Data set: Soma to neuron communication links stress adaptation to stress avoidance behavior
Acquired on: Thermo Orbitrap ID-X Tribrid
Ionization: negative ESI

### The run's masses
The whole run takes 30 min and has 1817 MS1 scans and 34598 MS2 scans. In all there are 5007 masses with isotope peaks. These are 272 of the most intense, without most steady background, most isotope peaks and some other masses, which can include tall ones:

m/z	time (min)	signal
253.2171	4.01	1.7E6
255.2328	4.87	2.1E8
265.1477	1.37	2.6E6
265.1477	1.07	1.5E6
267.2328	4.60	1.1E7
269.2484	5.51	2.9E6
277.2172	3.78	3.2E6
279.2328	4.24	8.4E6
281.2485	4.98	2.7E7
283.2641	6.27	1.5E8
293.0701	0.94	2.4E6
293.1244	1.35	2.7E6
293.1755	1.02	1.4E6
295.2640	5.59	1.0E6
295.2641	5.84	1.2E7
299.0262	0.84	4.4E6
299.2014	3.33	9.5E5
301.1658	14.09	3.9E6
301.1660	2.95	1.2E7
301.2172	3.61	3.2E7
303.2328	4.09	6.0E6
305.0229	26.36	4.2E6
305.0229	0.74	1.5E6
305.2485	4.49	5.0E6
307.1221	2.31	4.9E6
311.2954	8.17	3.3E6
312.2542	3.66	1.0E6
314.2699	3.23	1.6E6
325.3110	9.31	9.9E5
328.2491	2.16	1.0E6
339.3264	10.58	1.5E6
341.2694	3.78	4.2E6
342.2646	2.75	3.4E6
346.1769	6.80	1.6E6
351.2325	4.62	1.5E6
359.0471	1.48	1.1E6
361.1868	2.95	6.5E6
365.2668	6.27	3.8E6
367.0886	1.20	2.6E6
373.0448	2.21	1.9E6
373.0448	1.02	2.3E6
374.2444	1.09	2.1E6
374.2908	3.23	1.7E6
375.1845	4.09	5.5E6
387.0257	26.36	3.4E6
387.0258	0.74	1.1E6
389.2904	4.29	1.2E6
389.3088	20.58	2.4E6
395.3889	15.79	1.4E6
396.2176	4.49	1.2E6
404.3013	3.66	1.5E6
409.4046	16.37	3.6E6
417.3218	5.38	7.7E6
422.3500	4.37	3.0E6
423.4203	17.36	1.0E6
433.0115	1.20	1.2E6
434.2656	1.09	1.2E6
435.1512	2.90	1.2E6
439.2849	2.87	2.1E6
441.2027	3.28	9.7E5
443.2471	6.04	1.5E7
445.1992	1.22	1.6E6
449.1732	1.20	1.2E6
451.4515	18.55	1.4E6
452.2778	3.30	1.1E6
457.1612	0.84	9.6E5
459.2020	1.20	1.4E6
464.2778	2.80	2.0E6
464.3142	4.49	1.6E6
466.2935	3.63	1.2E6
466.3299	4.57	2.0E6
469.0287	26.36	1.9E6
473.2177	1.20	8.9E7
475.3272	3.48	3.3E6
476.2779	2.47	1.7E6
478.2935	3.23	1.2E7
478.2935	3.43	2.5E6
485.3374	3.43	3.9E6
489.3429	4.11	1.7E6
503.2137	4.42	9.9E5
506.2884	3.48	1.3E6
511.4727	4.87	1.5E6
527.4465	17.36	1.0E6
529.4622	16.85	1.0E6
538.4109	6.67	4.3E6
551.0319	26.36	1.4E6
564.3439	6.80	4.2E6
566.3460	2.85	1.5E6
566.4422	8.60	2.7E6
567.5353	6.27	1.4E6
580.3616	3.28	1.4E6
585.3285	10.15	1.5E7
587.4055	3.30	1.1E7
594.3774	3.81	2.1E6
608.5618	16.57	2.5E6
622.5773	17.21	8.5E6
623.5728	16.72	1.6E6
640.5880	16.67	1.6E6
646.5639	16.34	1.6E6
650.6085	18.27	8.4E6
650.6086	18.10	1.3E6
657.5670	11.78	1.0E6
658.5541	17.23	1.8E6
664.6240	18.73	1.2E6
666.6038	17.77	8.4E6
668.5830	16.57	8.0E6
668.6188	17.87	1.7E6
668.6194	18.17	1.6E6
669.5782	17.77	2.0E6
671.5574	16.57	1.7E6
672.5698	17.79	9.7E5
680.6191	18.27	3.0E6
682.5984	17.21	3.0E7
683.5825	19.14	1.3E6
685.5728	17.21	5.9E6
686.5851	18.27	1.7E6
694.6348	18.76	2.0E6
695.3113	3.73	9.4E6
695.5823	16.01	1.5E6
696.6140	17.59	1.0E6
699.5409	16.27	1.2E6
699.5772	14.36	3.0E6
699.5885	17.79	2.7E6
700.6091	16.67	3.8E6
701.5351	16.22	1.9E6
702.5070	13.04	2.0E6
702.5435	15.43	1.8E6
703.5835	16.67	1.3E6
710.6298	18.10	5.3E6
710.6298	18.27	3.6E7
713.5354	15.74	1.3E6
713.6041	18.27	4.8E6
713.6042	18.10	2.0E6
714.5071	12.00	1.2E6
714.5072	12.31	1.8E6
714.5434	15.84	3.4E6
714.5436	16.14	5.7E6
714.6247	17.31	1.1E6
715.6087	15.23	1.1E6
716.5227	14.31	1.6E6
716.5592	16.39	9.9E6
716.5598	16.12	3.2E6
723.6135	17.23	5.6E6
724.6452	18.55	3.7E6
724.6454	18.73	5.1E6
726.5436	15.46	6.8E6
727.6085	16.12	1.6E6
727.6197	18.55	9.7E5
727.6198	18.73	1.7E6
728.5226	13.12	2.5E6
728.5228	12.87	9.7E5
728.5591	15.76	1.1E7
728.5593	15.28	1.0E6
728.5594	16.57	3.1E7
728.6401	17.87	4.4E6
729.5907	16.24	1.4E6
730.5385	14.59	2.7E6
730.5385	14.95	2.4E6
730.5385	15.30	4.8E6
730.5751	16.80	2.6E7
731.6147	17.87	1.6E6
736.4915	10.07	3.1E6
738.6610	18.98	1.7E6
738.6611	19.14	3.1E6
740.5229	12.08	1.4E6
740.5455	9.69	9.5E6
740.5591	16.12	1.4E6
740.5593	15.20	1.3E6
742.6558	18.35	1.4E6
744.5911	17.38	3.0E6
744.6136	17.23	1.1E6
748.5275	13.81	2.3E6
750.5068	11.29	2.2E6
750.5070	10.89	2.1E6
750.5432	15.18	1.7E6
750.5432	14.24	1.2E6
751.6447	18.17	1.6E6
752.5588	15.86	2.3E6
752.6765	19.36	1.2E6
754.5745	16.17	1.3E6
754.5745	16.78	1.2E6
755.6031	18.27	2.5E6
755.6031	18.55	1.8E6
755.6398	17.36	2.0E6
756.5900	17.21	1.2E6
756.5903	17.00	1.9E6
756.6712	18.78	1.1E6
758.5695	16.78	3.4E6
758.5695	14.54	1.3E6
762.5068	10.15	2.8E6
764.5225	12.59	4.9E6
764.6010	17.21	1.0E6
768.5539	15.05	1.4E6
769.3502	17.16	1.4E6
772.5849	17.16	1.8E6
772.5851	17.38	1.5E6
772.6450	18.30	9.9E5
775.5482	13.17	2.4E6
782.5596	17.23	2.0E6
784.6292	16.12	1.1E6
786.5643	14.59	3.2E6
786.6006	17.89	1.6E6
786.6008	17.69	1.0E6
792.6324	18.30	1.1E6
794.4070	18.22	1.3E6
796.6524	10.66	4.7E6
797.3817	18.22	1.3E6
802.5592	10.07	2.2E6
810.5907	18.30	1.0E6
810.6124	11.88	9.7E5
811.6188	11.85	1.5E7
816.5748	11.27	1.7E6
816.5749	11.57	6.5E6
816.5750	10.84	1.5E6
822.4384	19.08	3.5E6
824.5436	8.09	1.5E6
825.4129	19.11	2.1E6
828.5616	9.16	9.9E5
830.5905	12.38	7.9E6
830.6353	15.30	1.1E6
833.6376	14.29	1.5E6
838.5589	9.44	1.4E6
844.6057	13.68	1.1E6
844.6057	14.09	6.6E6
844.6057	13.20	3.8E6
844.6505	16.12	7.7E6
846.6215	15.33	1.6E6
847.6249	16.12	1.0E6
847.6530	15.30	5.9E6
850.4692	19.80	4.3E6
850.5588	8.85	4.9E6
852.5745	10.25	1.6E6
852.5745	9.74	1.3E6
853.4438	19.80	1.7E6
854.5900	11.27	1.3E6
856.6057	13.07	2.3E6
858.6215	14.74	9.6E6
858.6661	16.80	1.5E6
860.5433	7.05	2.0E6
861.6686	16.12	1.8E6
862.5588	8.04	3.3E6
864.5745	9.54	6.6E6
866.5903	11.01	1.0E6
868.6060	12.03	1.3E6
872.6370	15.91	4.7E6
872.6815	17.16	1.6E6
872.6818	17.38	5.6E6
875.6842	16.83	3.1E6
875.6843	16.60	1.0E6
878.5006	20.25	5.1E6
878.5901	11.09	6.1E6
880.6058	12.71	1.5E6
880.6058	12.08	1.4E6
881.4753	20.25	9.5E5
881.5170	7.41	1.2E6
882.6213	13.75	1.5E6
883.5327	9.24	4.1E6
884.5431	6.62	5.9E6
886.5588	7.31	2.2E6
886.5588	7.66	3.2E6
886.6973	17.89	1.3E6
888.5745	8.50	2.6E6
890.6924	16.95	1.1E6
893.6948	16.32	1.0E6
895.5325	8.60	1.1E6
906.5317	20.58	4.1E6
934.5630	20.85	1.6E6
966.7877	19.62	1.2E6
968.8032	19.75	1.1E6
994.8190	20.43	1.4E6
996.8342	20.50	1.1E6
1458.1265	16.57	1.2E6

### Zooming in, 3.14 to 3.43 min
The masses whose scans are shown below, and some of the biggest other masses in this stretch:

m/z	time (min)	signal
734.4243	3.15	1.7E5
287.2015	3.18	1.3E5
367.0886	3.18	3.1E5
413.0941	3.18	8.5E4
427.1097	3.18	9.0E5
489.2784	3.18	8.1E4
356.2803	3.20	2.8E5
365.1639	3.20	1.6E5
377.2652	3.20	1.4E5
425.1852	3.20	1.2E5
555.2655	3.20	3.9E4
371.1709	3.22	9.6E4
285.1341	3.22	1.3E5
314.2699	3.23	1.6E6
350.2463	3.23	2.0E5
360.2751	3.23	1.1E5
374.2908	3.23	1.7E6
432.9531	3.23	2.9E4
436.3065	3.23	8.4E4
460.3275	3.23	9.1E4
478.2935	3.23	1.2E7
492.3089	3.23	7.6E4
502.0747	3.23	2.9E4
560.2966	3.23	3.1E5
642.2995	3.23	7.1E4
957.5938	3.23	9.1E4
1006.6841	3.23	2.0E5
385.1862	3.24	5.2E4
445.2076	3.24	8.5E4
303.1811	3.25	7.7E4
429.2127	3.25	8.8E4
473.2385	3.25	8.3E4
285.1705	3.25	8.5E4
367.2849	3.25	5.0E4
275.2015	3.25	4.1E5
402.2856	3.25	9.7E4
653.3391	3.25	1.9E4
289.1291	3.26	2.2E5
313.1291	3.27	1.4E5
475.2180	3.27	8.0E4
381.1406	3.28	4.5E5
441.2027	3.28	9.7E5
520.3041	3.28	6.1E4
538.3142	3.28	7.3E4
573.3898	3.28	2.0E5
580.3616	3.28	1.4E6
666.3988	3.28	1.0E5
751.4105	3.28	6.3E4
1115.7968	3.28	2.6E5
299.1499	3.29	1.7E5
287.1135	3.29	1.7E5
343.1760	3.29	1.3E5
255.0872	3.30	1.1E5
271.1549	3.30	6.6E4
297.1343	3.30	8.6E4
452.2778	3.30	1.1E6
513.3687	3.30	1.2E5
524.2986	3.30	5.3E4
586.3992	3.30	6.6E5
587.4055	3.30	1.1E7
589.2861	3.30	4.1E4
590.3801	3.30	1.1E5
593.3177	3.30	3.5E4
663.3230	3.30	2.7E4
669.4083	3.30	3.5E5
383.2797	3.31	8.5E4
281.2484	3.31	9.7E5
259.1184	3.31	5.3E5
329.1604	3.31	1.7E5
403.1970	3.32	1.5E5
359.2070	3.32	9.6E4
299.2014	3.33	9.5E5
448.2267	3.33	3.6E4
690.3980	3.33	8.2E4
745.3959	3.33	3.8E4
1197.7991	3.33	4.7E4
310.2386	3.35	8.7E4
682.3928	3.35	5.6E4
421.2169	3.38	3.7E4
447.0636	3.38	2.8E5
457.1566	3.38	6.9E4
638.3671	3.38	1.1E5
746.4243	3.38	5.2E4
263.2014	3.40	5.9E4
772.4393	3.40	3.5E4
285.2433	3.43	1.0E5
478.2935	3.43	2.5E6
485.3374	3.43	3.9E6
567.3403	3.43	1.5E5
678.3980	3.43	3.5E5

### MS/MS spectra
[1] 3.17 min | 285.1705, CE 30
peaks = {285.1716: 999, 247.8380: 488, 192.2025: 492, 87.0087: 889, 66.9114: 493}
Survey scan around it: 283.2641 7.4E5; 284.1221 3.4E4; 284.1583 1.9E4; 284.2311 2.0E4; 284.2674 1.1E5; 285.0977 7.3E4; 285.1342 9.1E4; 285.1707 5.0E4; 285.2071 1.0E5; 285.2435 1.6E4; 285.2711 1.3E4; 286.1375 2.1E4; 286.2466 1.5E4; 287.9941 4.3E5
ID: Ion formula probably C15H25O5-. A better scan would help confirm this. The spectrum may be mixed.

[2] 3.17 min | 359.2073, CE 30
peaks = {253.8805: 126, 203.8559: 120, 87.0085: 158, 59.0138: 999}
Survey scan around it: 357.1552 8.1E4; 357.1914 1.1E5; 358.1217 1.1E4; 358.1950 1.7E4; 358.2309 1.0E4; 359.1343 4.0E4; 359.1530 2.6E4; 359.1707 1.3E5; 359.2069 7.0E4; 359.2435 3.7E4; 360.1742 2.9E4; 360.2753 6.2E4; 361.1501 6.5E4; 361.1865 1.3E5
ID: Ion formula probably C18H31O7-. The spectrum may be mixed.
Fragment ions: 59.0138 C2H3O2-; 87.0085 C3H3O3-

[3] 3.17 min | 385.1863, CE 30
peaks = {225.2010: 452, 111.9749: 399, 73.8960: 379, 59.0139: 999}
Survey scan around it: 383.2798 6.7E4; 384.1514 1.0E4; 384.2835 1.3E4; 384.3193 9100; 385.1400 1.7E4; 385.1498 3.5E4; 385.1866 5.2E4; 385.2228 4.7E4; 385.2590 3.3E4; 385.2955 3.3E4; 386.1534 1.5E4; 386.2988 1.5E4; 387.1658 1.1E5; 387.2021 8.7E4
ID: Composition C19H29O8-; not identified further. A better scan would help confirm this. The spectrum may be mixed.

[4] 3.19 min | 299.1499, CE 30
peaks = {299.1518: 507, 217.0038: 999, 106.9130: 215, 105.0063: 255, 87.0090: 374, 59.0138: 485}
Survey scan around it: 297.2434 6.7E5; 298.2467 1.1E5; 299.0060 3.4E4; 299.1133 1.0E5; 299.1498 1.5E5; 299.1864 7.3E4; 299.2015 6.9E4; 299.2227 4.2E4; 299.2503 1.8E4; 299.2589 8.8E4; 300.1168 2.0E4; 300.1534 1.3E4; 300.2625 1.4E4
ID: No formula scored well. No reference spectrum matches. The spectrum may be mixed.

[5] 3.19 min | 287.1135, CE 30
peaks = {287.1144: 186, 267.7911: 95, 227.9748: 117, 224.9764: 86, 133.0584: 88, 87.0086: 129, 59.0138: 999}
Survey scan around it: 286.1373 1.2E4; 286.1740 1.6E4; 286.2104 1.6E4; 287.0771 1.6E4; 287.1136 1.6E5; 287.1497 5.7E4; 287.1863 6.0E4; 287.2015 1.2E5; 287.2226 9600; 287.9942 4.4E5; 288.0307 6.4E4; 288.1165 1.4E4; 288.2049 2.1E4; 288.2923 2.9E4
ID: Ion formula probably C13H19O7-. The spectrum may be mixed.
Fragment ions: 59.0138 C2H3O2-; 87.0086 C3H3O3-; 287.1144 C13H19O7- (precursor)

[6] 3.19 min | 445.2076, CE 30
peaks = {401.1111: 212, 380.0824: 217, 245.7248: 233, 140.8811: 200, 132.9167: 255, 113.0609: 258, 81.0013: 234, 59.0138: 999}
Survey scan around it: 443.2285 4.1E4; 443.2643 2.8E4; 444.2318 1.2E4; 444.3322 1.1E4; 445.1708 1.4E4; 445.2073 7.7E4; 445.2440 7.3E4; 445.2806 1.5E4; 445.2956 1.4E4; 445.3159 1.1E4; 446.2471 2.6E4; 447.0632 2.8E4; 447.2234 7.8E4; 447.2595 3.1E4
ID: Ion formula probably C21H33O10-. A better scan would help confirm this. Some main peaks are unassigned, so the spectrum may be mixed. The spectrum may be mixed.

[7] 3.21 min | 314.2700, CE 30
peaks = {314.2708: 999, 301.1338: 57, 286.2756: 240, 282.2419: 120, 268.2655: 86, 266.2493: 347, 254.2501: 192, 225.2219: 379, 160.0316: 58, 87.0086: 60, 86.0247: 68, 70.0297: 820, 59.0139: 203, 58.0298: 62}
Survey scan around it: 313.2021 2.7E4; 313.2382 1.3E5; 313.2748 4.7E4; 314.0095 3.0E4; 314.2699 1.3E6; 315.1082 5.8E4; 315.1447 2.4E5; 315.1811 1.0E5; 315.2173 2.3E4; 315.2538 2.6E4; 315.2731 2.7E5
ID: Composition C18H36NO3-; not identified further.
Fragment ions: 58.0298 C2H4NO-; 59.0139 C2H3O2-; 70.0297 C3H4NO-; 86.0247 C3H4NO2-; 87.0086 C3H3O3-; 225.2219 C15H29O- loss of C3H7NO2; 266.2493 C17H32NO- loss of CH4O2; 268.2655 C17H34NO- loss of CH2O2; 286.2756 C17H36NO2- loss of CO; 314.2708 C18H36NO3- (precursor)

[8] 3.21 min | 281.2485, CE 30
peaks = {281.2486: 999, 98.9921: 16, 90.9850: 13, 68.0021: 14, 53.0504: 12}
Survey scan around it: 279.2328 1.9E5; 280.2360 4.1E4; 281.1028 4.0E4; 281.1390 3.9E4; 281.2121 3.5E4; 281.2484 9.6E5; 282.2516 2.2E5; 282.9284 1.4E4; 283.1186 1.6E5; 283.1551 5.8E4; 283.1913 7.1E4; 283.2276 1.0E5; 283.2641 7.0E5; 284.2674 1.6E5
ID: Composition C18H33O2-; not identified further. A better scan would help confirm this.

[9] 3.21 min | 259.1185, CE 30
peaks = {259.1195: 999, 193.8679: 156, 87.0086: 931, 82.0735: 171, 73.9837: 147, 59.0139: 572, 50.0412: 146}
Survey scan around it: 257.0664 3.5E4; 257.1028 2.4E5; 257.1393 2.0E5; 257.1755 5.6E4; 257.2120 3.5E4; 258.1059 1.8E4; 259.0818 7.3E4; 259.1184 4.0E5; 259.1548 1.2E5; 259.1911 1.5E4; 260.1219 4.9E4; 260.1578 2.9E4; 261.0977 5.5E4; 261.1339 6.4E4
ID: Ion formula probably C12H19O6-.
Possible structures for C12H20O6 [M-H]- (probability): 8-[(2S,4S)-2,4-dihydroxy-3-oxooxolan-2-yl]octanoic acid, O=C(O)CCCCCCCC1(O)OCC(O)C1=O 16%; something else 84%
Fragment ions: 59.0139 C2H3O2-; 87.0086 C3H3O3-; 259.1195 C12H19O6- (precursor)

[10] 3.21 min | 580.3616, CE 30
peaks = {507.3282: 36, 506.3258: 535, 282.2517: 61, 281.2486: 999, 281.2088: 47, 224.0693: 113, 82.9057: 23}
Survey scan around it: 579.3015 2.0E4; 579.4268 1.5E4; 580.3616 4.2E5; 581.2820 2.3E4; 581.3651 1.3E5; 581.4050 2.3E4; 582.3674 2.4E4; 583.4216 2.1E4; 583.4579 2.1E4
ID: A weak lead: LPC 18:1, C26H52NO7P, [M+CH3COO]-.
Fragment ions: 224.0693 C7H15NO5P-; 281.2486 C18H33O2-; 506.3258 C25H49NO7P- loss of C3H6O2

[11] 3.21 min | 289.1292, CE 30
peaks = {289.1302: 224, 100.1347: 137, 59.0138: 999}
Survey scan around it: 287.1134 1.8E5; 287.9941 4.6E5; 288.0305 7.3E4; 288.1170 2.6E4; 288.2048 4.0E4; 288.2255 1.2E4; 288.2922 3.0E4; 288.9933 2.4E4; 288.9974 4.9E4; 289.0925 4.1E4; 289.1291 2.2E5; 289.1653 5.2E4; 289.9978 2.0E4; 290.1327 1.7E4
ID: Composition C13H21O7-; not identified further. A better scan would help confirm this.
Fragment ions: 59.0138 C2H3O2-; 289.1302 C13H21O7- (precursor)

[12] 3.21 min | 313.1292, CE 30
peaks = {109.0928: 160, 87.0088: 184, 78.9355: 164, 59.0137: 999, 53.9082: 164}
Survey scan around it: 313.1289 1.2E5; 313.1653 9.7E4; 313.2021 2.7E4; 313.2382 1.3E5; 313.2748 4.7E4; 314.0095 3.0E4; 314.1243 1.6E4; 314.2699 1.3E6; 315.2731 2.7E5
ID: Ion formula probably C15H21O7-. The spectrum may be mixed.
Fragment ions: 59.0137 C2H3O2-; 87.0088 C3H3O3-

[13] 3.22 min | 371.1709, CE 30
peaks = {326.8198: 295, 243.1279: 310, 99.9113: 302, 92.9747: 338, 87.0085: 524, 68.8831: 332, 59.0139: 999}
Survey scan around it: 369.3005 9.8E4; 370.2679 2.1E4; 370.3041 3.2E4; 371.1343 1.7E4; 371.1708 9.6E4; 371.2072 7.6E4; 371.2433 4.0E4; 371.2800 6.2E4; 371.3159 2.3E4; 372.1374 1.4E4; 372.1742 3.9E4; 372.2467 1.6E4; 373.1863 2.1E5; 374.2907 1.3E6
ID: Composition C18H27O8-; not identified further. A better scan would help confirm this. The spectrum may be mixed.

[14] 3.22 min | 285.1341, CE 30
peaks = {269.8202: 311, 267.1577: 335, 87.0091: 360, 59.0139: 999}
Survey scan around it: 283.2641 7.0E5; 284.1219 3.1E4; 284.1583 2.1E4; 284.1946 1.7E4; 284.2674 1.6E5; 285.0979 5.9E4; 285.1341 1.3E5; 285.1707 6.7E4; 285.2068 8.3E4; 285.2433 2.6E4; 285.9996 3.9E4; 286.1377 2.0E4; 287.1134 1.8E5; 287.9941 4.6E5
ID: Likely formula C14H22O6 ([M-H]-, ion C14H21O6-). The spectrum may be mixed.
Fragment ions: 59.0139 C2H3O2-; 87.0091 C3H3O3-

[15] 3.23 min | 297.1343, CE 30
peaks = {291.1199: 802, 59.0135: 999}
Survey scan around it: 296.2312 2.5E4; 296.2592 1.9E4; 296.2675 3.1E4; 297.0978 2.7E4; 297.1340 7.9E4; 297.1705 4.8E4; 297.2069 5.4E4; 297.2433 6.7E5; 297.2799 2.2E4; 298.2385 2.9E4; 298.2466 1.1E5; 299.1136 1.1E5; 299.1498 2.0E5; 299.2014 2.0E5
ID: Ion formula probably C15H21O6-. A better scan would help confirm this. The spectrum may be mixed.
Fragment ions: 59.0135 C2H3O2-

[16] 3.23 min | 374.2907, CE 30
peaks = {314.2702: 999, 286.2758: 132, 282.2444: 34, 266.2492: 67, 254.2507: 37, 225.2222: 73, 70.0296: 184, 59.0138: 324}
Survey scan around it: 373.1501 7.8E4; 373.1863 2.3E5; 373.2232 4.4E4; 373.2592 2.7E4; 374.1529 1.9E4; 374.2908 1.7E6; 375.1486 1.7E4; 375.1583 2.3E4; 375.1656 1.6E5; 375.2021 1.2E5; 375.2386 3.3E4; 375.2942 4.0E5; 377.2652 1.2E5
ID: Composition C20H40NO5-; not identified further. Class: Carboxylic acids and derivatives.
Fragment ions: 59.0138 C2H3O2-; 70.0296 C3H4NO-; 225.2222 C15H29O-; 266.2492 C17H32NO-; 286.2758 C17H36NO2- loss of C3H4O3; 314.2702 C18H36NO3- loss of C2H4O2

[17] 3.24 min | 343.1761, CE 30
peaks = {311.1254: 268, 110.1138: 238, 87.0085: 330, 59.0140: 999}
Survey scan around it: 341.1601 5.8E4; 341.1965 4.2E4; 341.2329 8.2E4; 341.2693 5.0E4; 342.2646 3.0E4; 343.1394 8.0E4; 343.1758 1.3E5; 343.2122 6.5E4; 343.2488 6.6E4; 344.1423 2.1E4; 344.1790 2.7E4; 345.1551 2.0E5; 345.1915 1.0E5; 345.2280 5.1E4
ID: Ion formula probably C17H27O7-. The spectrum may be mixed.
Fragment ions: 59.0140 C2H3O2-; 87.0085 C3H3O3-

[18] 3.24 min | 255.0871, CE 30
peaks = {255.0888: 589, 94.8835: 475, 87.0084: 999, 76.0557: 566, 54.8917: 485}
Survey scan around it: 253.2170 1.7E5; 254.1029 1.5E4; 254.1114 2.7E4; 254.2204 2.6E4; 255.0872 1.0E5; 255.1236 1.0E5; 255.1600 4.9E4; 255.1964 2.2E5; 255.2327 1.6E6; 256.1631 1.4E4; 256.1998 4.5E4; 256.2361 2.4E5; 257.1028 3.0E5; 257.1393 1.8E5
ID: Ion formula probably C12H15O6-. The spectrum may be mixed.

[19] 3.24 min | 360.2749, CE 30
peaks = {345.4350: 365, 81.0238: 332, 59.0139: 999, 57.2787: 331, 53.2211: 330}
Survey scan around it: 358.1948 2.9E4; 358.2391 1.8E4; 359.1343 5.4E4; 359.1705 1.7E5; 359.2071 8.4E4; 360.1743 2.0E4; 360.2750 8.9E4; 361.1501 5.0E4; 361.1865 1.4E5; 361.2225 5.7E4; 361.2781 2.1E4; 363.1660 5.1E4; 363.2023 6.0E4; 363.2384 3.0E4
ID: Elutes with scan 7, and together they fit one molecule, C18H37NO3, as [M-H]- there and [M+HCOO]- here. The ion is then C19H38NO5-.

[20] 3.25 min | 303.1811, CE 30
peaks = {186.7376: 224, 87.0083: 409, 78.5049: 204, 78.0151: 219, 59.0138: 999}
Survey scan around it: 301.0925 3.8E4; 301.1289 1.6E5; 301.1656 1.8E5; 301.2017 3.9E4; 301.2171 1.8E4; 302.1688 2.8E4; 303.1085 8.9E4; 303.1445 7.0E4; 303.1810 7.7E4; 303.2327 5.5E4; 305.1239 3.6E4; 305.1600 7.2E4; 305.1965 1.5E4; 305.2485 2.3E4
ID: Ion formula probably C15H27O6-. The spectrum may be mixed.
Fragment ions: 59.0138 C2H3O2-; 87.0083 C3H3O3-

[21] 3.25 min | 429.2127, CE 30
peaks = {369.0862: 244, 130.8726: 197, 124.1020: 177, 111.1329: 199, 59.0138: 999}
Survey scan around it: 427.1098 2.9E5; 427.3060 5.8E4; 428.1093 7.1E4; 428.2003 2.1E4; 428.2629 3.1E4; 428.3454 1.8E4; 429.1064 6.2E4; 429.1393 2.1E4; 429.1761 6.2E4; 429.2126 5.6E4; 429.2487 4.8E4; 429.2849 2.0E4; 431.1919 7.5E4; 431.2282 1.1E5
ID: Ion formula probably C21H33O9-. A better scan would help confirm this. The spectrum may be mixed.
Fragment ions: 59.0138 C2H3O2-

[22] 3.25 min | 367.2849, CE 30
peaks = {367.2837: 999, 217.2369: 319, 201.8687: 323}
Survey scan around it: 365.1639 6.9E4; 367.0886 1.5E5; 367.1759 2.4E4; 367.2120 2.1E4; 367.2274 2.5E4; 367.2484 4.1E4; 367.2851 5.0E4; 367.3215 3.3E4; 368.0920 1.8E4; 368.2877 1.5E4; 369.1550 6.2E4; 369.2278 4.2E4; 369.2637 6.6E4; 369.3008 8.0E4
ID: Ion formula probably C22H39O4-. A better scan would help confirm this. The spectrum may be mixed.

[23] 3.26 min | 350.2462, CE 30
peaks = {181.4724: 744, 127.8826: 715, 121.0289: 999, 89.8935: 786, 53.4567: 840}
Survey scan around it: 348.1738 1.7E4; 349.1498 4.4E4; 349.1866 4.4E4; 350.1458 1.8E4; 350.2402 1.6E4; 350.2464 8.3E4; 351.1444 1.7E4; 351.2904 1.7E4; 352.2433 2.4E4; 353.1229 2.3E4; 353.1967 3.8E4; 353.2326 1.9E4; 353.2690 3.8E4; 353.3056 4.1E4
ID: Elutes with scan 7, and together they fit one molecule, C18H37NO3, as [M-H]- there and [M+Cl]- here. The ion is then C18H37ClNO3-.

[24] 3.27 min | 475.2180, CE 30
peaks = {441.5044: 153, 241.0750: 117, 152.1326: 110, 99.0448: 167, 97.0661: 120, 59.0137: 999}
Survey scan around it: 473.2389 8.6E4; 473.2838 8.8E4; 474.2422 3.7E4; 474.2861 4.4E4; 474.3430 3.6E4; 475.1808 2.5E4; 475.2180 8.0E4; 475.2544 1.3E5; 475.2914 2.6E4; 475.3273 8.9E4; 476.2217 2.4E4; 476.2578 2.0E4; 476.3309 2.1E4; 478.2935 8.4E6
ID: Ion formula probably C22H35O11-. This ion alone may not settle the call. The spectrum may be mixed.
Fragment ions: 59.0137 C2H3O2-; 97.0661 C6H9O-; 99.0448 C5H7O2-

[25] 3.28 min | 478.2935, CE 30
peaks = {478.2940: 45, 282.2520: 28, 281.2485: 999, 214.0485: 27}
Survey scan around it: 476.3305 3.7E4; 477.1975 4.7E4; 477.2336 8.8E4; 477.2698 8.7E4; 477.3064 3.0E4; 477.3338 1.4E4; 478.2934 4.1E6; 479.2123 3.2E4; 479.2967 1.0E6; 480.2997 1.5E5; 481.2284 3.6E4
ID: Likely formula C23H46NO7P ([M-H]-, ion C23H45NO7P-). Class: Glycerophospholipids.
Fragment ions: 281.2485 C18H33O2-; 478.2940 C23H45NO7P- (precursor)

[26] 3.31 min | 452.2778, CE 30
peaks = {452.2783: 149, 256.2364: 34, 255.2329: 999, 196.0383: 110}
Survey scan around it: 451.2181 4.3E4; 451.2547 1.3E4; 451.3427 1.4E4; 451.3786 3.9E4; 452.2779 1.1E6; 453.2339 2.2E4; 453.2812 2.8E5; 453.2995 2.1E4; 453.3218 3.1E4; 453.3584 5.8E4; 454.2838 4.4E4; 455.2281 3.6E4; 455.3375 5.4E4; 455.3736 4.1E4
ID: Lipid: LPE 16:0 (C21H44NO7P, [M-H]-).
Fragment ions: 196.0383 C5H11NO5P-; 255.2329 C16H31O2-; 452.2783 C21H43NO7P- (precursor)

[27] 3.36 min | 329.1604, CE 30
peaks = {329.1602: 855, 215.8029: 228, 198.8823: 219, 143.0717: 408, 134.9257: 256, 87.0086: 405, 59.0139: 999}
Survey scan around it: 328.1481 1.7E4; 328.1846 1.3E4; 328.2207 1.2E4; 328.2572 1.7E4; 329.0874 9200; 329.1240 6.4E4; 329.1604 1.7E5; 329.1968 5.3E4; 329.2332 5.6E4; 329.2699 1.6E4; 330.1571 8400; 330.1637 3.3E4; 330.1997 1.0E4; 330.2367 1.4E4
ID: Ion formula probably C16H25O7-. A better scan would help confirm this. The spectrum may be mixed.
Fragment ions: 59.0139 C2H3O2-; 87.0086 C3H3O3-; 143.0717 C7H11O3-; 329.1602 C16H25O7- (precursor)

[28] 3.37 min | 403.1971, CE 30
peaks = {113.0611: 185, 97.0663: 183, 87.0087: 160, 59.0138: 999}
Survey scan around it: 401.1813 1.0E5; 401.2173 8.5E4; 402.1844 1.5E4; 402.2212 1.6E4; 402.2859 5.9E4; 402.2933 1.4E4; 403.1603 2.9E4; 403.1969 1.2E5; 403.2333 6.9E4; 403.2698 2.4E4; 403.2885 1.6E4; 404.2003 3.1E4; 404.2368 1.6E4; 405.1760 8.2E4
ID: Composition C19H31O9-; not identified further.
Fragment ions: 59.0138 C2H3O2-; 87.0087 C3H3O3-; 97.0663 C6H9O-; 113.0611 C6H9O2-

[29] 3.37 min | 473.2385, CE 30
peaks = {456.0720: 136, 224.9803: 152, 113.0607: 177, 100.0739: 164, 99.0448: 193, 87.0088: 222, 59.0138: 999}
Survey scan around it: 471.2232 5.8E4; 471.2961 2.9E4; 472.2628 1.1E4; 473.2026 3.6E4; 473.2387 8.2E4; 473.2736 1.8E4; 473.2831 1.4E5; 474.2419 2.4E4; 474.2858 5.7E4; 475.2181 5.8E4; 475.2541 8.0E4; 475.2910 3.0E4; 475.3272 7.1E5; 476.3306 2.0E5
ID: Candidate ion formulas, none certain: C23H37O10- 0.87. Assuming C23H37O10-: assigned ions: 113.0607 C6H9O2-, 99.0448 C5H7O2-, 87.0088 C3H3O3-, 59.0138 C2H3O2-. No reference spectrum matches. The spectrum may be mixed.

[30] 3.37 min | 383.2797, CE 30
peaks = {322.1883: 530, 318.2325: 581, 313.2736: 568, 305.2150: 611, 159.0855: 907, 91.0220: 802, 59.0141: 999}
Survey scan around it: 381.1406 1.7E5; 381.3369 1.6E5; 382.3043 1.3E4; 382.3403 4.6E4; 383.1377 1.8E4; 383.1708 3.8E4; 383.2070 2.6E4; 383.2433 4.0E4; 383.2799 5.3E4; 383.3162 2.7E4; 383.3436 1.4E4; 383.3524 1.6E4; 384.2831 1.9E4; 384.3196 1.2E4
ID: Ion formula probably C22H39O5-. The spectrum may be mixed.

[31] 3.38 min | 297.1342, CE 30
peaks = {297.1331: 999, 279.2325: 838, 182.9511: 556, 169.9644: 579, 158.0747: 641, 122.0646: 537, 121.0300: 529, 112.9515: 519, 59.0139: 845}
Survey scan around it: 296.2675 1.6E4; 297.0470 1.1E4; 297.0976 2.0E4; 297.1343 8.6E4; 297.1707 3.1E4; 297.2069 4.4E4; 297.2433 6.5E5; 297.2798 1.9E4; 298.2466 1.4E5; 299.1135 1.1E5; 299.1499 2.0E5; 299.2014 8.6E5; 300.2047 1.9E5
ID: Ion formula probably C15H21O6-. A better scan would help confirm this. The spectrum may be mixed.

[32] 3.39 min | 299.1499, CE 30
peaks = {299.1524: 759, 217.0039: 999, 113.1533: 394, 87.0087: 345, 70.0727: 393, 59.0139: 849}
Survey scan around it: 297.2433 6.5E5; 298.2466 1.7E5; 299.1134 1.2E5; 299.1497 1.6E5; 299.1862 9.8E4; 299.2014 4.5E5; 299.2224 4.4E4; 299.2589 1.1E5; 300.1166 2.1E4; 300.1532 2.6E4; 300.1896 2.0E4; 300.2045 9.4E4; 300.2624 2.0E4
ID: Ion formula probably C15H23O6-. This ion alone may not settle the call. The spectrum may be mixed.

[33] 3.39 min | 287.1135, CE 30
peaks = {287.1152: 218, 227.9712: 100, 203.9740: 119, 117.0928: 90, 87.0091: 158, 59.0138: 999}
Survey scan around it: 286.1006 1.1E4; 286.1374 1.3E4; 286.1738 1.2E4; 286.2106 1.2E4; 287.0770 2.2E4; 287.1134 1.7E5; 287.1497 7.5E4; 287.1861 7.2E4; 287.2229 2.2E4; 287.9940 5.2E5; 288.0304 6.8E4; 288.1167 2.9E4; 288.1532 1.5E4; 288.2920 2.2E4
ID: Ion formula probably C13H19O7-. The spectrum may be mixed.
Fragment ions: 59.0138 C2H3O2-; 87.0091 C3H3O3-; 117.0928 C6H13O2-; 287.1152 C13H19O7- (precursor)

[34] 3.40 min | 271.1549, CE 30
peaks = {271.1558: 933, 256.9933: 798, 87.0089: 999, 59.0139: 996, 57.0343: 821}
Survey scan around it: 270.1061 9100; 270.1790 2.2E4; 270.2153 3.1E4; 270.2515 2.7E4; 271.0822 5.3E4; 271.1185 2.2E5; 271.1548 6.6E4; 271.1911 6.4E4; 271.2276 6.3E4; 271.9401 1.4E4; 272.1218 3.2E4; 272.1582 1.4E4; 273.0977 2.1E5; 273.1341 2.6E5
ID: Ion formula probably C14H23O5-. The spectrum may be mixed.
Fragment ions: 57.0343 C3H5O-; 59.0139 C2H3O2-; 87.0089 C3H3O3-; 271.1558 C14H23O5- (precursor)

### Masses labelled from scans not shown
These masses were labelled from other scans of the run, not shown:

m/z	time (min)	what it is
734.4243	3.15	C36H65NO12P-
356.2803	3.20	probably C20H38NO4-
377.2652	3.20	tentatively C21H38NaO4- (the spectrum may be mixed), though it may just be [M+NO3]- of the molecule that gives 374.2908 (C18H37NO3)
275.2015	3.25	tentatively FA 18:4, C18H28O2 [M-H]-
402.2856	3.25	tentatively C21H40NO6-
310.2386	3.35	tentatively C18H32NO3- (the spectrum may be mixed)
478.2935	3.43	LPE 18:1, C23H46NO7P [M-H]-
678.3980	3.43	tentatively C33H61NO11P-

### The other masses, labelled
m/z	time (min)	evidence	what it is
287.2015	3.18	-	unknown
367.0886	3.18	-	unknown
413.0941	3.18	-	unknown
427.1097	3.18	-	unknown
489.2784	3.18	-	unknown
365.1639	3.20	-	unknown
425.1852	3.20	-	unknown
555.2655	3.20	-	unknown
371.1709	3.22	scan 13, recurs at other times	probably C18H27O8- (the spectrum may be mixed) (perhaps background, or a peak's tail)
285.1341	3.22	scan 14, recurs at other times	probably C14H22O6 [M-H]- (the spectrum may be mixed) (perhaps background, or a peak's tail)
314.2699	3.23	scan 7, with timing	probably [M-H]- of the molecule that gives 374.2908 (C18H37NO3)
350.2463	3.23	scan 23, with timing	probably [M+Cl]- of the molecule that gives 374.2908 (C18H37NO3)
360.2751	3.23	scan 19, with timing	probably [M+HCOO]- of the molecule that gives 374.2908 (C18H37NO3)
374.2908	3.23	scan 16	C20H40NO5-, which with 314.2699, 360.2751 and 350.2463 fits [M+CH3COO]- of C18H37NO3
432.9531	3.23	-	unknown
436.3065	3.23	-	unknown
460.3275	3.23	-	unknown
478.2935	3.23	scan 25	probably C23H46NO7P [M-H]-
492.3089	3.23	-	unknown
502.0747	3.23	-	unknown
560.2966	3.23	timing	probably [M-H+CH3COONa]- of the molecule that gives 478.2935 (C23H46NO7P)
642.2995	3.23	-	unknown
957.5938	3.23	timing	probably [2M-H]- of the molecule that gives 478.2935 (C23H46NO7P)
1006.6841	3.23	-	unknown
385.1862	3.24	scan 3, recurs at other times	probably C19H29O8- (the spectrum may be mixed) (perhaps background, or a peak's tail)
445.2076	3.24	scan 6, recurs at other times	tentatively C21H33O10- (the spectrum may be mixed) (perhaps background, or a peak's tail)
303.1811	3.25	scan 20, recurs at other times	tentatively C15H27O6- (the spectrum may be mixed) (perhaps background, or a peak's tail)
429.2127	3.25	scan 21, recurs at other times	tentatively C21H33O9- (the spectrum may be mixed) (perhaps background, or a peak's tail)
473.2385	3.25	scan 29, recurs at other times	unknown (perhaps background, or a peak's tail)
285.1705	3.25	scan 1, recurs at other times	tentatively C15H25O5- (the spectrum may be mixed) (perhaps background, or a peak's tail)
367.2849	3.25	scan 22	tentatively C22H39O4- (the spectrum may be mixed)
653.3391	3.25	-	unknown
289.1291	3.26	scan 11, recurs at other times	probably C13H21O7- (perhaps background, or a peak's tail)
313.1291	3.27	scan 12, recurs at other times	tentatively C15H21O7- (the spectrum may be mixed) (perhaps background, or a peak's tail)
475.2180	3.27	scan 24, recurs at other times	tentatively C22H35O11- (the spectrum may be mixed) (perhaps background, or a peak's tail)
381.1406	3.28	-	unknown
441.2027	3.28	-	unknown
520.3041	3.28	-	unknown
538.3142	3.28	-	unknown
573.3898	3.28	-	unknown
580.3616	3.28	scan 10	tentatively LPC 18:1, C26H52NO7P [M+CH3COO]-
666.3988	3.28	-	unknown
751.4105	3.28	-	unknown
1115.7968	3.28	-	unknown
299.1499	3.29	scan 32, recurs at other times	tentatively C15H23O6- (the spectrum may be mixed) (perhaps background, or a peak's tail)
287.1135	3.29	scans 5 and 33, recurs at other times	tentatively C13H19O7- (the spectrum may be mixed) (perhaps background, or a peak's tail)
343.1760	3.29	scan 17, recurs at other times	tentatively C17H27O7- (the spectrum may be mixed) (perhaps background, or a peak's tail)
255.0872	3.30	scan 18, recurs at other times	tentatively C12H15O6- (the spectrum may be mixed) (perhaps background, or a peak's tail)
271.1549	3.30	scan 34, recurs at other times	tentatively C14H23O5- (the spectrum may be mixed) (perhaps background, or a peak's tail)
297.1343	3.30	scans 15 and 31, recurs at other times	tentatively C15H21O6- (the spectrum may be mixed) (perhaps background, or a peak's tail)
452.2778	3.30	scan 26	LPE 16:0, C21H44NO7P [M-H]-
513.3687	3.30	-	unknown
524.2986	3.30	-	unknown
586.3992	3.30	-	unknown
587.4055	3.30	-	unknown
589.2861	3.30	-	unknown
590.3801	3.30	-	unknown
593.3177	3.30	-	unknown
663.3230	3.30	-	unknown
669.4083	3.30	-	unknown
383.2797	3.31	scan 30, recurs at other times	tentatively C22H39O5- (the spectrum may be mixed) (perhaps background, or a peak's tail)
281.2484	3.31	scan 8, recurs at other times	probably C18H33O2- (perhaps background, or a peak's tail)
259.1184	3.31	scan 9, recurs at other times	tentatively C12H19O6- (perhaps background, or a peak's tail)
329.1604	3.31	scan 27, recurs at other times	tentatively C16H25O7- (the spectrum may be mixed) (perhaps background, or a peak's tail)
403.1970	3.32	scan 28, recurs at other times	C19H31O9- (perhaps background, or a peak's tail)
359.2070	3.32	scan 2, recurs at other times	tentatively C18H31O7- (the spectrum may be mixed) (perhaps background, or a peak's tail)
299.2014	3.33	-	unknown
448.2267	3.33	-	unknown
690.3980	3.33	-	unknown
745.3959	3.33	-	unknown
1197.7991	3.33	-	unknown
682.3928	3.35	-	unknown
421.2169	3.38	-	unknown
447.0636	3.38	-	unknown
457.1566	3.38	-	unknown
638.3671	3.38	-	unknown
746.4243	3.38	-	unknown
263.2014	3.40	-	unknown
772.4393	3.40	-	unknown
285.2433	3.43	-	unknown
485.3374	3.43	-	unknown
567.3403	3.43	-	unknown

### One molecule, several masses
- At 3.23 min, 3 masses probably come from one molecule, C23H46NO7P: 478.2935 [M-H]-, 560.2966 [M-H+CH3COONa]- and 957.5938 [2M-H]-.
- At 3.23 min, 4 masses probably come from one molecule, C18H37NO3: 374.2908 [M+CH3COO]-, 314.2699 [M-H]-, 360.2751 [M+HCOO]- and 350.2463 [M+Cl]-.